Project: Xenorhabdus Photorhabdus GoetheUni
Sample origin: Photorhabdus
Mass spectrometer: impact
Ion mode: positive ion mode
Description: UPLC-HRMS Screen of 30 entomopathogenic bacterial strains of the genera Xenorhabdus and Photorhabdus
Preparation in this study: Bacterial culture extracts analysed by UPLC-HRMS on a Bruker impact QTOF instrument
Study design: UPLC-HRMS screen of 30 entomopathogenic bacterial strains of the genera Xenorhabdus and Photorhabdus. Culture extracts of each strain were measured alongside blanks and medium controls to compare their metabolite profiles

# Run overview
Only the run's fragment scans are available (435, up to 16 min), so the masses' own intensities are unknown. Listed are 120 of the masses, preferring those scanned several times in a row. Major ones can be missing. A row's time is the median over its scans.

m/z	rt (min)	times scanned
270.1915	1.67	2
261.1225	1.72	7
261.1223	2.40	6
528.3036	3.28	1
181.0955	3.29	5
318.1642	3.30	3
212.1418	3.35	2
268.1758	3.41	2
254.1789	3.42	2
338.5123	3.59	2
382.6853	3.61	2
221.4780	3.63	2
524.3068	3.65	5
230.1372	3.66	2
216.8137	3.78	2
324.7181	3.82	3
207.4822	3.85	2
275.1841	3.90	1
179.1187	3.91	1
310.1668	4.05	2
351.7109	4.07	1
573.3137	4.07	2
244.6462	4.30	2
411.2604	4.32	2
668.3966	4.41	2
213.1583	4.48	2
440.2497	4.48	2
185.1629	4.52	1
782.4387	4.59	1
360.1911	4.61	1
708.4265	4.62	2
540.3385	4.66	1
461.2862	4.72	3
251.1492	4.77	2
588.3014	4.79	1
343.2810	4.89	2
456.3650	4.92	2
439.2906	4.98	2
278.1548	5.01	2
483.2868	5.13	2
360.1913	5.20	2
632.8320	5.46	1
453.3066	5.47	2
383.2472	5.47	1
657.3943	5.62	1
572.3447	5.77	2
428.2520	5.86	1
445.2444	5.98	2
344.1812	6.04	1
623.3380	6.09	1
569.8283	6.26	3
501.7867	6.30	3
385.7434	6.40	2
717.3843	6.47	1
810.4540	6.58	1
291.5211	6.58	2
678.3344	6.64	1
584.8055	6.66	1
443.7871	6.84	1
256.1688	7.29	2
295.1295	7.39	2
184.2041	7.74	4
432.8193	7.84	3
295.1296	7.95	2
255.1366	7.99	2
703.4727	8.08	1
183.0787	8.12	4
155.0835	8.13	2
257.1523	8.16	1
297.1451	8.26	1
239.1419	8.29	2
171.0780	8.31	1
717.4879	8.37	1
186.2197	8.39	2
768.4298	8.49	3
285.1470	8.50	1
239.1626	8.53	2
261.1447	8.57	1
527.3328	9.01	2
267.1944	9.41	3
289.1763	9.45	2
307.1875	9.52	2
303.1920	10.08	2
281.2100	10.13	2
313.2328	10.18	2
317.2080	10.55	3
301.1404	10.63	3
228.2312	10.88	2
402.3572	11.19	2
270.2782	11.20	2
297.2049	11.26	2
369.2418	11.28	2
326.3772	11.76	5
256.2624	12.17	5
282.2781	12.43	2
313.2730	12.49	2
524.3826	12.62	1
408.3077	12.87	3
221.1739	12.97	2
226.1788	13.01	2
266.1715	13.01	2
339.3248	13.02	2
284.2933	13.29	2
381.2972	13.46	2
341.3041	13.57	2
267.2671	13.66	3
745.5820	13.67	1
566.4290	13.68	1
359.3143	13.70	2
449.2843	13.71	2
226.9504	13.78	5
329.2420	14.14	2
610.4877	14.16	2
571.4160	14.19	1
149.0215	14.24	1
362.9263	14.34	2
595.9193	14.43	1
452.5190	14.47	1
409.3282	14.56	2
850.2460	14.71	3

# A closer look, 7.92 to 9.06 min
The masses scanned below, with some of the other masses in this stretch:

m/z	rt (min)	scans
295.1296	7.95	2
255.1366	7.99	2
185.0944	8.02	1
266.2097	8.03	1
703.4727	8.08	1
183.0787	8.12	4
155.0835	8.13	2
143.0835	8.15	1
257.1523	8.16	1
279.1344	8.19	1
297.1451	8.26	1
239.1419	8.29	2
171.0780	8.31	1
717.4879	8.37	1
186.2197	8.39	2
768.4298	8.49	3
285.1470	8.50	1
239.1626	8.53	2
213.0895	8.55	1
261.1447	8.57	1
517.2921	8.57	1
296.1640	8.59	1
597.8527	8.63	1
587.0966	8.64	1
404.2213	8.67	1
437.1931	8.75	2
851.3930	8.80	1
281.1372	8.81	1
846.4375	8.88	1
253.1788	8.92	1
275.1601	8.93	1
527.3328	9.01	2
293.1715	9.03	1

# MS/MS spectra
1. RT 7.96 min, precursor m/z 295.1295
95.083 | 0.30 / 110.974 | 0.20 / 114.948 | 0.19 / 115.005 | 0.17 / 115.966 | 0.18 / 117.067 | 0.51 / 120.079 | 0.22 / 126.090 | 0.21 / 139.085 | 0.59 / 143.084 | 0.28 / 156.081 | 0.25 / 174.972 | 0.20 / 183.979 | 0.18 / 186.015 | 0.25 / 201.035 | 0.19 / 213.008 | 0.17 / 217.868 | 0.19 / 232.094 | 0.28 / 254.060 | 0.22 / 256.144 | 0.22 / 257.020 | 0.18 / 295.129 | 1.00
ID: Best ion formula, uncertain: C17H20NaO3+. Another ion of the same compound would help confirm this. Some main peaks are unassigned, so the spectrum may be mixed.

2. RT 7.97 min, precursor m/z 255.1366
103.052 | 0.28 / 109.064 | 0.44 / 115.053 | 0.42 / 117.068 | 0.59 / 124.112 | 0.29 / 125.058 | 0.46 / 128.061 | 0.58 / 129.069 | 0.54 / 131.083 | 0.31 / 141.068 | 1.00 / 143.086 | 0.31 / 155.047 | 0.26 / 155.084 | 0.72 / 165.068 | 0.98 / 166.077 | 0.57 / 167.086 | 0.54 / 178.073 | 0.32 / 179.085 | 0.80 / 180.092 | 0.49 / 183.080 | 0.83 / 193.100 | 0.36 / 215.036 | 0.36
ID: The ion is C17H19O2+. Estimated probability 1.00.
Annotated peaks:
  m/z 193.100 C15H13+ loss of C2H6O2
  m/z 183.080 C13H11O+ loss of C4H8O
  m/z 179.085 C14H11+ loss of C3H8O2
  m/z 167.086 C13H11+ loss of C4H8O2
  m/z 165.068 C13H9+ loss of C4H10O2
  m/z 155.084 C12H11+
  m/z 155.047 C11H7O+
  m/z 143.086 C11H11+
  m/z 141.068 C11H9+
  m/z 131.083 C10H11+
  m/z 129.069 C10H9+
  m/z 125.058 C7H9O2+
  m/z 117.068 C9H9+
  m/z 115.053 C9H7+
  m/z 109.064 C7H9O+
  m/z 103.052 C8H7+

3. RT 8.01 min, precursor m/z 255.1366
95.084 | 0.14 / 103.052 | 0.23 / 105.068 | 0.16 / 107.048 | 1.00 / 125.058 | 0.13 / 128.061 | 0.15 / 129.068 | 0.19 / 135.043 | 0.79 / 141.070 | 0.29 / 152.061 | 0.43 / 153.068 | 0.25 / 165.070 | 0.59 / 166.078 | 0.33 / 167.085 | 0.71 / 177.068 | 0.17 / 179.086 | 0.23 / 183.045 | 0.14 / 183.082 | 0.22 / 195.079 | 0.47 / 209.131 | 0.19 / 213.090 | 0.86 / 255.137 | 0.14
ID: Likely calcium adduct ion: CaC14H24Na+. Estimated probability 0.52.

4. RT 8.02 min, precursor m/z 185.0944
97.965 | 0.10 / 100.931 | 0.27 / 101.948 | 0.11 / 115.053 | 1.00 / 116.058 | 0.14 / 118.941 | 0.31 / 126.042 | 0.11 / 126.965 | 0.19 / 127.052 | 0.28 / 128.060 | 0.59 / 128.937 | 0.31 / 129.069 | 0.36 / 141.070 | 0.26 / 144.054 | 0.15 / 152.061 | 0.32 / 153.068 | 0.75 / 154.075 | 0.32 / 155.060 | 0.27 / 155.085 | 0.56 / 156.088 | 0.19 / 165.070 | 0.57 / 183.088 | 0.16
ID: Best ion formula, uncertain: C13H13O+. Estimated probability 0.76.
Annotated peaks:
  m/z 155.085 C12H11+ loss of CH2O
  m/z 153.068 C12H9+ loss of CH4O
  m/z 141.070 C11H9+ loss of C2H4O
  m/z 129.069 C10H9+ loss of C3H4O
  m/z 127.052 C10H7+ loss of C3H6O
  m/z 115.053 C9H7+ loss of C4H6O

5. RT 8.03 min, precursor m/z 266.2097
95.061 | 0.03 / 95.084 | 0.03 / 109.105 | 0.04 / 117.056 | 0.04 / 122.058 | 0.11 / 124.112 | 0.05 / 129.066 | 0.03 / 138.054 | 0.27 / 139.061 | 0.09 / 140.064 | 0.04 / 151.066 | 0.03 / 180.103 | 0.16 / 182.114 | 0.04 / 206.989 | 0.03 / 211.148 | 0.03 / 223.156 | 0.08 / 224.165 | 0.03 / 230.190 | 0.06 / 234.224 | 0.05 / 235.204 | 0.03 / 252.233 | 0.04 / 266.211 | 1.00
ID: Best ion formula, uncertain: C16H28NO2+. Estimated probability 0.57.
Annotated peaks:
  m/z 266.211 C16H28NO2+ (precursor)
  m/z 230.190 C16H24N+ loss of 2 H2O
  m/z 182.114 C10H16NO2+ loss of C6H12
  m/z 138.054 C7H8NO2+
  m/z 124.112 C8H14N+
  m/z 122.058 C7H8NO+
  m/z 95.084 C7H11+

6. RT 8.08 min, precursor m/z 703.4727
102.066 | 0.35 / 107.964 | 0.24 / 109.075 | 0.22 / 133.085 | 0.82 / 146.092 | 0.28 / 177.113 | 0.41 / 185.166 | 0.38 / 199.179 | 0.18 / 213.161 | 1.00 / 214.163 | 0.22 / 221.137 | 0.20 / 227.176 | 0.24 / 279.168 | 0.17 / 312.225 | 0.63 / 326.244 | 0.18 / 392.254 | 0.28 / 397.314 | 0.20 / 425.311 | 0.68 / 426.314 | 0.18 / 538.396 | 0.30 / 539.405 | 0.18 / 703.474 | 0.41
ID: Best ion formula, uncertain: C37H63N6O7+. Estimated probability 0.58.
Candidates for C37H62N6O7 [M+H]+, with the chance of each:
  CCC(C)C(NC(=O)C(N)C(C)C)C(=O)NC(CC(C)C)C(=O)NC(C(=O)NC(CC(C)C)C(=O)NC(Cc1ccccc1)C(=O)O)C(C)C 0.38
  something else 0.62
Annotated peaks:
  m/z 703.474 C37H63N6O7+ (precursor)
  m/z 312.225 C16H30N3O3+
  m/z 279.168 C15H23N2O3+
  m/z 227.176 C17H23+
  m/z 213.161 C16H21+
  m/z 199.179 C11H23N2O+
  m/z 146.092 C5H12N3O2+
  m/z 109.075 C6H9N2+
  m/z 102.066 C3H8N3O+

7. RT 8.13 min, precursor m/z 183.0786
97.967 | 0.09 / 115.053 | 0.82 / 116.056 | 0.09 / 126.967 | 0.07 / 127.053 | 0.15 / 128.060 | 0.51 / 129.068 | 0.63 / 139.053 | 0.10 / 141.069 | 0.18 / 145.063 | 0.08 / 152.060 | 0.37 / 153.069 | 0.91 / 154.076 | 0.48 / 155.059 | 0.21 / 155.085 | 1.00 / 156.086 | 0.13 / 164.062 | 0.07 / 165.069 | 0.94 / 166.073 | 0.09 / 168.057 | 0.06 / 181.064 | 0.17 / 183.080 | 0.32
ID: The ion is C13H11O+. Estimated probability 0.99.
Annotated peaks:
  m/z 183.080 C13H11O+ (precursor)
  m/z 165.069 C13H9+ loss of H2O
  m/z 155.085 C12H11+ loss of CO
  m/z 153.069 C12H9+ loss of CH2O
  m/z 145.063 C10H9O+ loss of C3H2
  m/z 141.069 C11H9+ loss of C2H2O
  m/z 139.053 C11H7+ loss of C2H4O
  m/z 129.068 C10H9+ loss of C3H2O
  m/z 127.053 C10H7+ loss of C3H4O
  m/z 115.053 C9H7+ loss of C4H4O

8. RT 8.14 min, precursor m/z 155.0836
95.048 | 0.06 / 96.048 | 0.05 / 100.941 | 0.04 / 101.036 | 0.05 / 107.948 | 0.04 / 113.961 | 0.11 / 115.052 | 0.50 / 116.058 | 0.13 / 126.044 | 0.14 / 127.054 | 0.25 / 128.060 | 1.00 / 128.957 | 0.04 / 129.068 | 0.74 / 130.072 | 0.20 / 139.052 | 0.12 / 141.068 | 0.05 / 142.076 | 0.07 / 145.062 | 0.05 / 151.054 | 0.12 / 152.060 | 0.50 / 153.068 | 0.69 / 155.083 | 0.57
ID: The ion is C12H11+. Estimated probability 1.00.
Annotated peaks:
  m/z 155.083 C12H11+ (precursor)
  m/z 141.068 C11H9+ loss of CH2
  m/z 139.052 C11H7+ loss of CH4
  m/z 129.068 C10H9+ loss of C2H2
  m/z 127.054 C10H7+ loss of C2H4
  m/z 115.052 C9H7+ loss of C3H4
  m/z 101.036 C8H5+ loss of C4H6

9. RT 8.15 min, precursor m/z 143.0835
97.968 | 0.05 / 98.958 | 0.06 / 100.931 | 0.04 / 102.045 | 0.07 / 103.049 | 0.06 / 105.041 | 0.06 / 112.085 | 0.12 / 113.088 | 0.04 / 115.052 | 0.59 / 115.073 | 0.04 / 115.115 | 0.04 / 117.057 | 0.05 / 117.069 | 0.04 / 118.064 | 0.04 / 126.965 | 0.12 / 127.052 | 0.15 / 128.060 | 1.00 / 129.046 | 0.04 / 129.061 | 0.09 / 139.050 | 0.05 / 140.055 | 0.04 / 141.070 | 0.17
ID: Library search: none. Tentative formulas, best first: C11H11+ 0.74. Under C11H11+: assigned product ions: 127.052 C10H7+, 117.069 C9H9+, 115.052 C9H7+. Mass differences fit C2H4 to 115.052.

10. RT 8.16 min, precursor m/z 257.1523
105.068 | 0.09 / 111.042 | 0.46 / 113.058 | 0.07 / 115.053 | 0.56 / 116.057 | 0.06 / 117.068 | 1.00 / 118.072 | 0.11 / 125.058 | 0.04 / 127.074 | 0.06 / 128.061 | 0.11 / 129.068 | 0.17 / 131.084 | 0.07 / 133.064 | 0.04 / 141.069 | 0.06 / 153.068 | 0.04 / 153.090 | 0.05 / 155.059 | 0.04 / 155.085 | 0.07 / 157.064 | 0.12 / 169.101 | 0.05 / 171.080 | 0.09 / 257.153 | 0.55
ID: Best ion formula, uncertain: C17H21O2+. Another ion of the same compound would help confirm this. Estimated probability 0.68.
Annotated peaks:
  m/z 257.153 C17H21O2+ (precursor)
  m/z 171.080 C12H11O+ loss of C5H10O
  m/z 169.101 C13H13+ loss of C4H8O2
  m/z 157.064 C11H9O+
  m/z 155.085 C12H11+
  m/z 153.090 C9H13O2+
  m/z 141.069 C11H9+
  m/z 131.084 C10H11+
  m/z 129.068 C10H9+
  m/z 127.074 C7H11O2+
  m/z 117.068 C9H9+
  m/z 115.053 C9H7+
  m/z 113.058 C6H9O2+
  m/z 111.042 C6H7O2+
  m/z 105.068 C8H9+

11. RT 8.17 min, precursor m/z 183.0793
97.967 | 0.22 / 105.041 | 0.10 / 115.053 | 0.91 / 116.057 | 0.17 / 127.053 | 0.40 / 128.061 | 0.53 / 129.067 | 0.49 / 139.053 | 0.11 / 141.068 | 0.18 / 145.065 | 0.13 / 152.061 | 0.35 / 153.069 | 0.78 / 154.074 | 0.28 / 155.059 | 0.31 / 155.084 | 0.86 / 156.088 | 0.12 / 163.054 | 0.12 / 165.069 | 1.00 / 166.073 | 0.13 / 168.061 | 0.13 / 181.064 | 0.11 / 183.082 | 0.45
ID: The ion is C13H11O+. Estimated probability 0.99.
Annotated peaks:
  m/z 165.069 C13H9+ loss of H2O
  m/z 155.084 C12H11+ loss of CO
  m/z 153.069 C12H9+ loss of CH2O
  m/z 145.065 C10H9O+ loss of C3H2
  m/z 141.068 C11H9+ loss of C2H2O
  m/z 139.053 C11H7+ loss of C2H4O
  m/z 129.067 C10H9+ loss of C3H2O
  m/z 127.053 C10H7+ loss of C3H4O
  m/z 115.053 C9H7+ loss of C4H4O

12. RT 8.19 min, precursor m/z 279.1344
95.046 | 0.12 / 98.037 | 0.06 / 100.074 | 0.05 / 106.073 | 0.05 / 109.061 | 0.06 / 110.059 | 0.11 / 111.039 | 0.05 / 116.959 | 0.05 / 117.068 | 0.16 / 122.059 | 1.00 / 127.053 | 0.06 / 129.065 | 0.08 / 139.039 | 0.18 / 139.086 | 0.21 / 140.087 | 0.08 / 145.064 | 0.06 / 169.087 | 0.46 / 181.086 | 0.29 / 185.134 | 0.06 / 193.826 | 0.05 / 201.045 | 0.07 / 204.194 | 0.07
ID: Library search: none. Tentative formulas, best first: C14H19N2O4+ 0.11.

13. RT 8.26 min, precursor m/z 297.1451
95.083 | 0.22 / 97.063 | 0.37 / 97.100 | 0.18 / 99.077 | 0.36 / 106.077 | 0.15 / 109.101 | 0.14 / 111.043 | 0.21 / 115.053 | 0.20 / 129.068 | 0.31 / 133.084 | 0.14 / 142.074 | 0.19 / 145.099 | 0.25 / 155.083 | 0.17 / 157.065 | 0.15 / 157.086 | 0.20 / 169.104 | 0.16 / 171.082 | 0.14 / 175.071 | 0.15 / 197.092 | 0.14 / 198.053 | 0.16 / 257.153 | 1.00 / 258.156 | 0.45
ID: Best ion formula, uncertain: C19H21O3+. The call may need more than this one scan. Estimated probability 0.64.
Annotated peaks:
  m/z 197.092 C14H13O+
  m/z 157.086 C8H13O3+
  m/z 157.065 C11H9O+
  m/z 155.083 C12H11+
  m/z 145.099 C11H13+
  m/z 129.068 C10H9+
  m/z 115.053 C9H7+
  m/z 111.043 C6H7O2+
  m/z 109.101 C8H13+
  m/z 97.100 C7H13+
  m/z 97.063 C6H9O+
  m/z 95.083 C7H11+

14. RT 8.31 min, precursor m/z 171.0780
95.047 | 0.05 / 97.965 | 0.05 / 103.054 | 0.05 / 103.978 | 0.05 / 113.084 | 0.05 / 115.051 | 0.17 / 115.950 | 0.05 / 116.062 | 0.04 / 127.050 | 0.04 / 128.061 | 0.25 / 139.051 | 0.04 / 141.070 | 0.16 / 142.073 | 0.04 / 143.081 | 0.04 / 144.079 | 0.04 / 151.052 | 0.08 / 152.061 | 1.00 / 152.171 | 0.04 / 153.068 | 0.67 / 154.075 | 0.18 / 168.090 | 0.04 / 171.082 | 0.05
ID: Best ion formula, uncertain: C12H11O+. The call may need more than this one scan. Estimated probability 0.58.
Annotated peaks:
  m/z 153.068 C12H9+ loss of H2O
  m/z 141.070 C11H9+ loss of CH2O
  m/z 103.054 C8H7+ loss of C4H4O
  m/z 95.047 C6H7O+ loss of C6H4

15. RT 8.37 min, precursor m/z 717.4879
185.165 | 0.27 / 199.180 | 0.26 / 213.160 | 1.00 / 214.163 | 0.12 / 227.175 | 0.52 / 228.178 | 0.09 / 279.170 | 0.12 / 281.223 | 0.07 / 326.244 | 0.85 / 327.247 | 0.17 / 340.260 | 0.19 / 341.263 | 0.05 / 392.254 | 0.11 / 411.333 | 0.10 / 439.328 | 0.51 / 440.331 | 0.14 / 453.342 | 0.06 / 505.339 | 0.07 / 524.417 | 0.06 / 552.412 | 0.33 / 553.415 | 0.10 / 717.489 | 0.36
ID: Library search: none. Formula: undetermined.

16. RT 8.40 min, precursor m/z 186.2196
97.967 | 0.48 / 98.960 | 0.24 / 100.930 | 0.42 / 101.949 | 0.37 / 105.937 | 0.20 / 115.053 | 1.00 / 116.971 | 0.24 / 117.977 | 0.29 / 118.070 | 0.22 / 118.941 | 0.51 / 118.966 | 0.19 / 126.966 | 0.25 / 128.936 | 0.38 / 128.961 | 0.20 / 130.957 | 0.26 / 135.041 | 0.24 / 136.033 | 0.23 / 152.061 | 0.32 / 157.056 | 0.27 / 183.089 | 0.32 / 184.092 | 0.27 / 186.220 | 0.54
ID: Best ion formula, uncertain: C12H28N+. A better scan would help confirm this. Some main peaks are unassigned, so the spectrum may be mixed.

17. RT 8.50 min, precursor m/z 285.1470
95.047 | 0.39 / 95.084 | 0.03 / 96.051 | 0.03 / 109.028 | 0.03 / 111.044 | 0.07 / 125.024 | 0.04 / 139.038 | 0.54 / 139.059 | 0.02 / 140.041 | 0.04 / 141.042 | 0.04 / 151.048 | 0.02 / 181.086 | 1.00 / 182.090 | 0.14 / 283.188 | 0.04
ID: Best ion formula, uncertain: C18H21O3+. A better scan would help confirm this. Estimated probability 0.72.
Annotated peaks:
  m/z 181.086 C10H13O3+
  m/z 139.038 C7H7O3+
  m/z 125.024 C6H5O3+
  m/z 111.044 C6H7O2+
  m/z 95.047 C6H7O+

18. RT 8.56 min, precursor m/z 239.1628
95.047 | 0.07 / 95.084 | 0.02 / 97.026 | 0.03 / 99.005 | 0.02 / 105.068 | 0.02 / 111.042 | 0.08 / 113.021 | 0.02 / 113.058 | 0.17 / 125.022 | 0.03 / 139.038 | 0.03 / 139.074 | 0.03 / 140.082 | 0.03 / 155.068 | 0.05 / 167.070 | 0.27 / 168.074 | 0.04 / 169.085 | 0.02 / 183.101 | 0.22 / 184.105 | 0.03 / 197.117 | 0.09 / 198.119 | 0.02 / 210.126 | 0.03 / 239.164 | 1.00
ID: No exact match. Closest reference: Photopyrone A, CCCCCCc1c(O)cc(CC(C)C)oc1=O ([M+H]+ 253.1798), shifted by -14.0157 (-CH2). 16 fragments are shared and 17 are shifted. So [M+H]+ of C14H22O3. Likely change: one CH2 fewer (demethylated form or lower homolog). The link is tentative.
Annotated peaks:
  m/z 239.164 C14H23O3+ (precursor)
  m/z 197.117 C11H17O3+ loss of C3H6
  m/z 183.101 C10H15O3+ loss of C4H8
  m/z 169.085 C9H13O3+ loss of C5H10
  m/z 167.070 C9H11O3+ loss of C5H12
  m/z 155.068 C8H11O3+ loss of C6H12
  m/z 139.074 C8H11O2+
  m/z 139.038 C7H7O3+
  m/z 125.022 C6H5O3+
  m/z 113.058 C6H9O2+
  m/z 113.021 C5H5O3+
  m/z 111.042 C6H7O2+
  m/z 105.068 C8H9+
  m/z 99.005 C4H3O3+
  m/z 97.026 C5H5O2+
  m/z 95.084 C7H11+
  m/z 95.047 C6H7O+

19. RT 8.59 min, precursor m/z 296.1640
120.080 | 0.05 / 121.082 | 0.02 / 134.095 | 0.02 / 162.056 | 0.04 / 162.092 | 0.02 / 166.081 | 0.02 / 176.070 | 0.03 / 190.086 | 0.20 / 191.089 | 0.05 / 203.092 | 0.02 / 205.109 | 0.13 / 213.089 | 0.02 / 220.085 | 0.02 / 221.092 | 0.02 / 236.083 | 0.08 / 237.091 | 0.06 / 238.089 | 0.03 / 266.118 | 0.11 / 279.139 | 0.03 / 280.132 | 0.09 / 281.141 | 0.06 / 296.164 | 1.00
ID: Best ion formula, uncertain: C19H22NO2+. Estimated probability 0.58.
Annotated peaks:
  m/z 296.164 C19H22NO2+ (precursor)
  m/z 280.132 C18H18NO2+ loss of CH4
  m/z 266.118 C17H16NO2+ loss of C2H6
  m/z 237.091 C16H13O2+ loss of C3H9N
  m/z 221.092 C16H13O+ loss of C3H9NO
  m/z 213.089 C14H13O2+ loss of C5H9N
  m/z 190.086 C11H12NO2+
  m/z 176.070 C10H10NO2+
  m/z 162.092 C10H12NO+
  m/z 134.095 C9H12N+
  m/z 120.080 C8H10N+

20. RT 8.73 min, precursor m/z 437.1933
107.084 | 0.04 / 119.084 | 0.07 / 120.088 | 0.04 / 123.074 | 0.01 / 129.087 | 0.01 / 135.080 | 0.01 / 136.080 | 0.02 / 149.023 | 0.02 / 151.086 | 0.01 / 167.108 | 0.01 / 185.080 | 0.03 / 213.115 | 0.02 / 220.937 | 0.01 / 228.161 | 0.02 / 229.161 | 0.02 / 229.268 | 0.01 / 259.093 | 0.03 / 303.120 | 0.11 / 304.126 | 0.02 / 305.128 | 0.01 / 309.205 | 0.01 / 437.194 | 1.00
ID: Tentatively Dimethyldibenzylidene sorbitol, Cc1ccc(C2OC3COC(c4ccc(C)c(C)c4)OC3C(C(O)CO)O2)cc1C or a related isomer (C24H30O6, [M+Na]+). A better scan would help confirm this. Estimated probability 0.52.
Candidates for C24H30O6 [M+Na]+, with the chance of each:
  Dimethyldibenzylidene sorbitol, Cc1ccc(C2OC3COC(c4ccc(C)c(C)c4)OC3C(C(O)CO)O2)cc1C 0.16
  CCc1ccc(C2OC3COC(c4ccc(CC)cc4)OC3C(C(O)CO)O2)cc1 0.15
  Cc1cc(C)cc(C2OC3COC(c4cc(C)cc(C)c4)OC3C(C(O)CO)O2)c1 0.03
  something else 0.66
Annotated peaks:
  m/z 437.194 C24H30NaO6+ (precursor)
  m/z 185.080 C9H13O4+
  m/z 149.023 C8H5O3+
  m/z 135.080 C9H11O+
  m/z 119.084 C9H11+

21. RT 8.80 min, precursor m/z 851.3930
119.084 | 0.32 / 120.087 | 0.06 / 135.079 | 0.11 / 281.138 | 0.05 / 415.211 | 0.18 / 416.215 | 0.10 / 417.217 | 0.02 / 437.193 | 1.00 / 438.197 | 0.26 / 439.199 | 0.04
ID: Appears at about the same time as scan 20, and together they fit one molecule, C24H30O6, as [M+Na]+ there and [2M+Na]+ here. So this ion is probably C48H60NaO12+.
Annotated peaks:
  m/z 281.138 C15H21O5+
  m/z 135.079 C9H11O+
  m/z 119.084 C9H11+

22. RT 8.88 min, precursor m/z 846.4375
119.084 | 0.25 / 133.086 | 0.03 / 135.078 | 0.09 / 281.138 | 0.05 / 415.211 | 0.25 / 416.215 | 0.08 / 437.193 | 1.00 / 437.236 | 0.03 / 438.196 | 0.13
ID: Best ion formula, uncertain: C48H64NO12+. Another ion of the same compound would help confirm this. Estimated probability 0.77.
Annotated peaks:
  m/z 135.078 C9H11O+
  m/z 119.084 C9H11+

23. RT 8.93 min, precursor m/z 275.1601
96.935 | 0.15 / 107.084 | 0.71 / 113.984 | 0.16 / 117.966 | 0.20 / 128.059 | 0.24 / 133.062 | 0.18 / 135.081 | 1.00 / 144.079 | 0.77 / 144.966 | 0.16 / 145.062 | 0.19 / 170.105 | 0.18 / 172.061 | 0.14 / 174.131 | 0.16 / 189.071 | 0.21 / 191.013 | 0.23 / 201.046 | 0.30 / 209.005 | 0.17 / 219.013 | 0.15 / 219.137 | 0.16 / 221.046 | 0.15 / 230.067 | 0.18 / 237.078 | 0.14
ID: The ion is C15H24NaO3+. Another ion of the same compound would help confirm this. Some main peaks are unassigned, so the spectrum may be mixed.

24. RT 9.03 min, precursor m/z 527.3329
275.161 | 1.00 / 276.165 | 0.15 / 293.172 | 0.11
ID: The ion is C30H48NaO6+. Estimated probability 0.99.

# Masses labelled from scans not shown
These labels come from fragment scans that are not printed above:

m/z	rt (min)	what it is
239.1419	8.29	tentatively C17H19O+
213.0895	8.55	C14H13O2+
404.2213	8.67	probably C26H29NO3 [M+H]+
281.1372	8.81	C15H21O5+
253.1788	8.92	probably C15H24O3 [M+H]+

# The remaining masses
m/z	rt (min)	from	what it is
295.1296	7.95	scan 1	tentatively C17H20NaO3+ (the spectrum may be mixed)
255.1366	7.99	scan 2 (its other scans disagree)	C17H19O2+
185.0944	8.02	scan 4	tentatively C13H13O+
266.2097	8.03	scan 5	tentatively C16H28NO2+
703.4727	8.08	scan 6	tentatively C37H63N6O7+
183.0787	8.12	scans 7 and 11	C13H11O+
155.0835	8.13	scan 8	C12H11+
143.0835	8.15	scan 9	unknown
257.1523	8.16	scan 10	tentatively C17H21O2+
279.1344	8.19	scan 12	unknown
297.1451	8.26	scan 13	tentatively C19H21O3+
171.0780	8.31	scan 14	tentatively C12H11O+
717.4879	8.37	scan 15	unknown
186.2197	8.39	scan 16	tentatively C12H28N+ (the spectrum may be mixed)
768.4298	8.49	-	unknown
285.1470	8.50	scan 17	tentatively C18H21O3+
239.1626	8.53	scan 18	probably C14H22O3 [M+H]+
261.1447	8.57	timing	probably [M+Na]+ of the molecule that gives 239.1626 (C14H22O3)
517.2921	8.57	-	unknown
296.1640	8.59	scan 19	tentatively C19H22NO2+
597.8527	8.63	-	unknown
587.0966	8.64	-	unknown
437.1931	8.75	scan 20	tentatively Dimethyldibenzylidene sorbitol or an isomer, C24H30O6 [M+Na]+
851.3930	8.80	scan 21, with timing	probably [2M+Na]+ of the molecule that gives 437.1931 (tentatively Dimethyldibenzylidene sorbitol or an isomer)
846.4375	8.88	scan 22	tentatively C48H64NO12+
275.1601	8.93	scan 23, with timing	probably [M+Na]+ of the molecule that gives 253.1788 (C15H24O3)
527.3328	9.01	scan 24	C30H48NaO6+
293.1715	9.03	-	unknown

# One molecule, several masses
- At 8.53 min, 2 masses probably come from one molecule, C14H22O3: 239.1626 [M+H]+ and 261.1447 [M+Na]+.
- At 8.75 min, 2 masses probably come from one molecule, tentatively Dimethyldibenzylidene sorbitol or an isomer (C24H30O6): 437.1931 [M+Na]+ and 851.3930 [2M+Na]+.
- At 8.92 min, 2 masses probably come from one molecule, C15H24O3: 253.1788 [M+H]+ and 275.1601 [M+Na]+.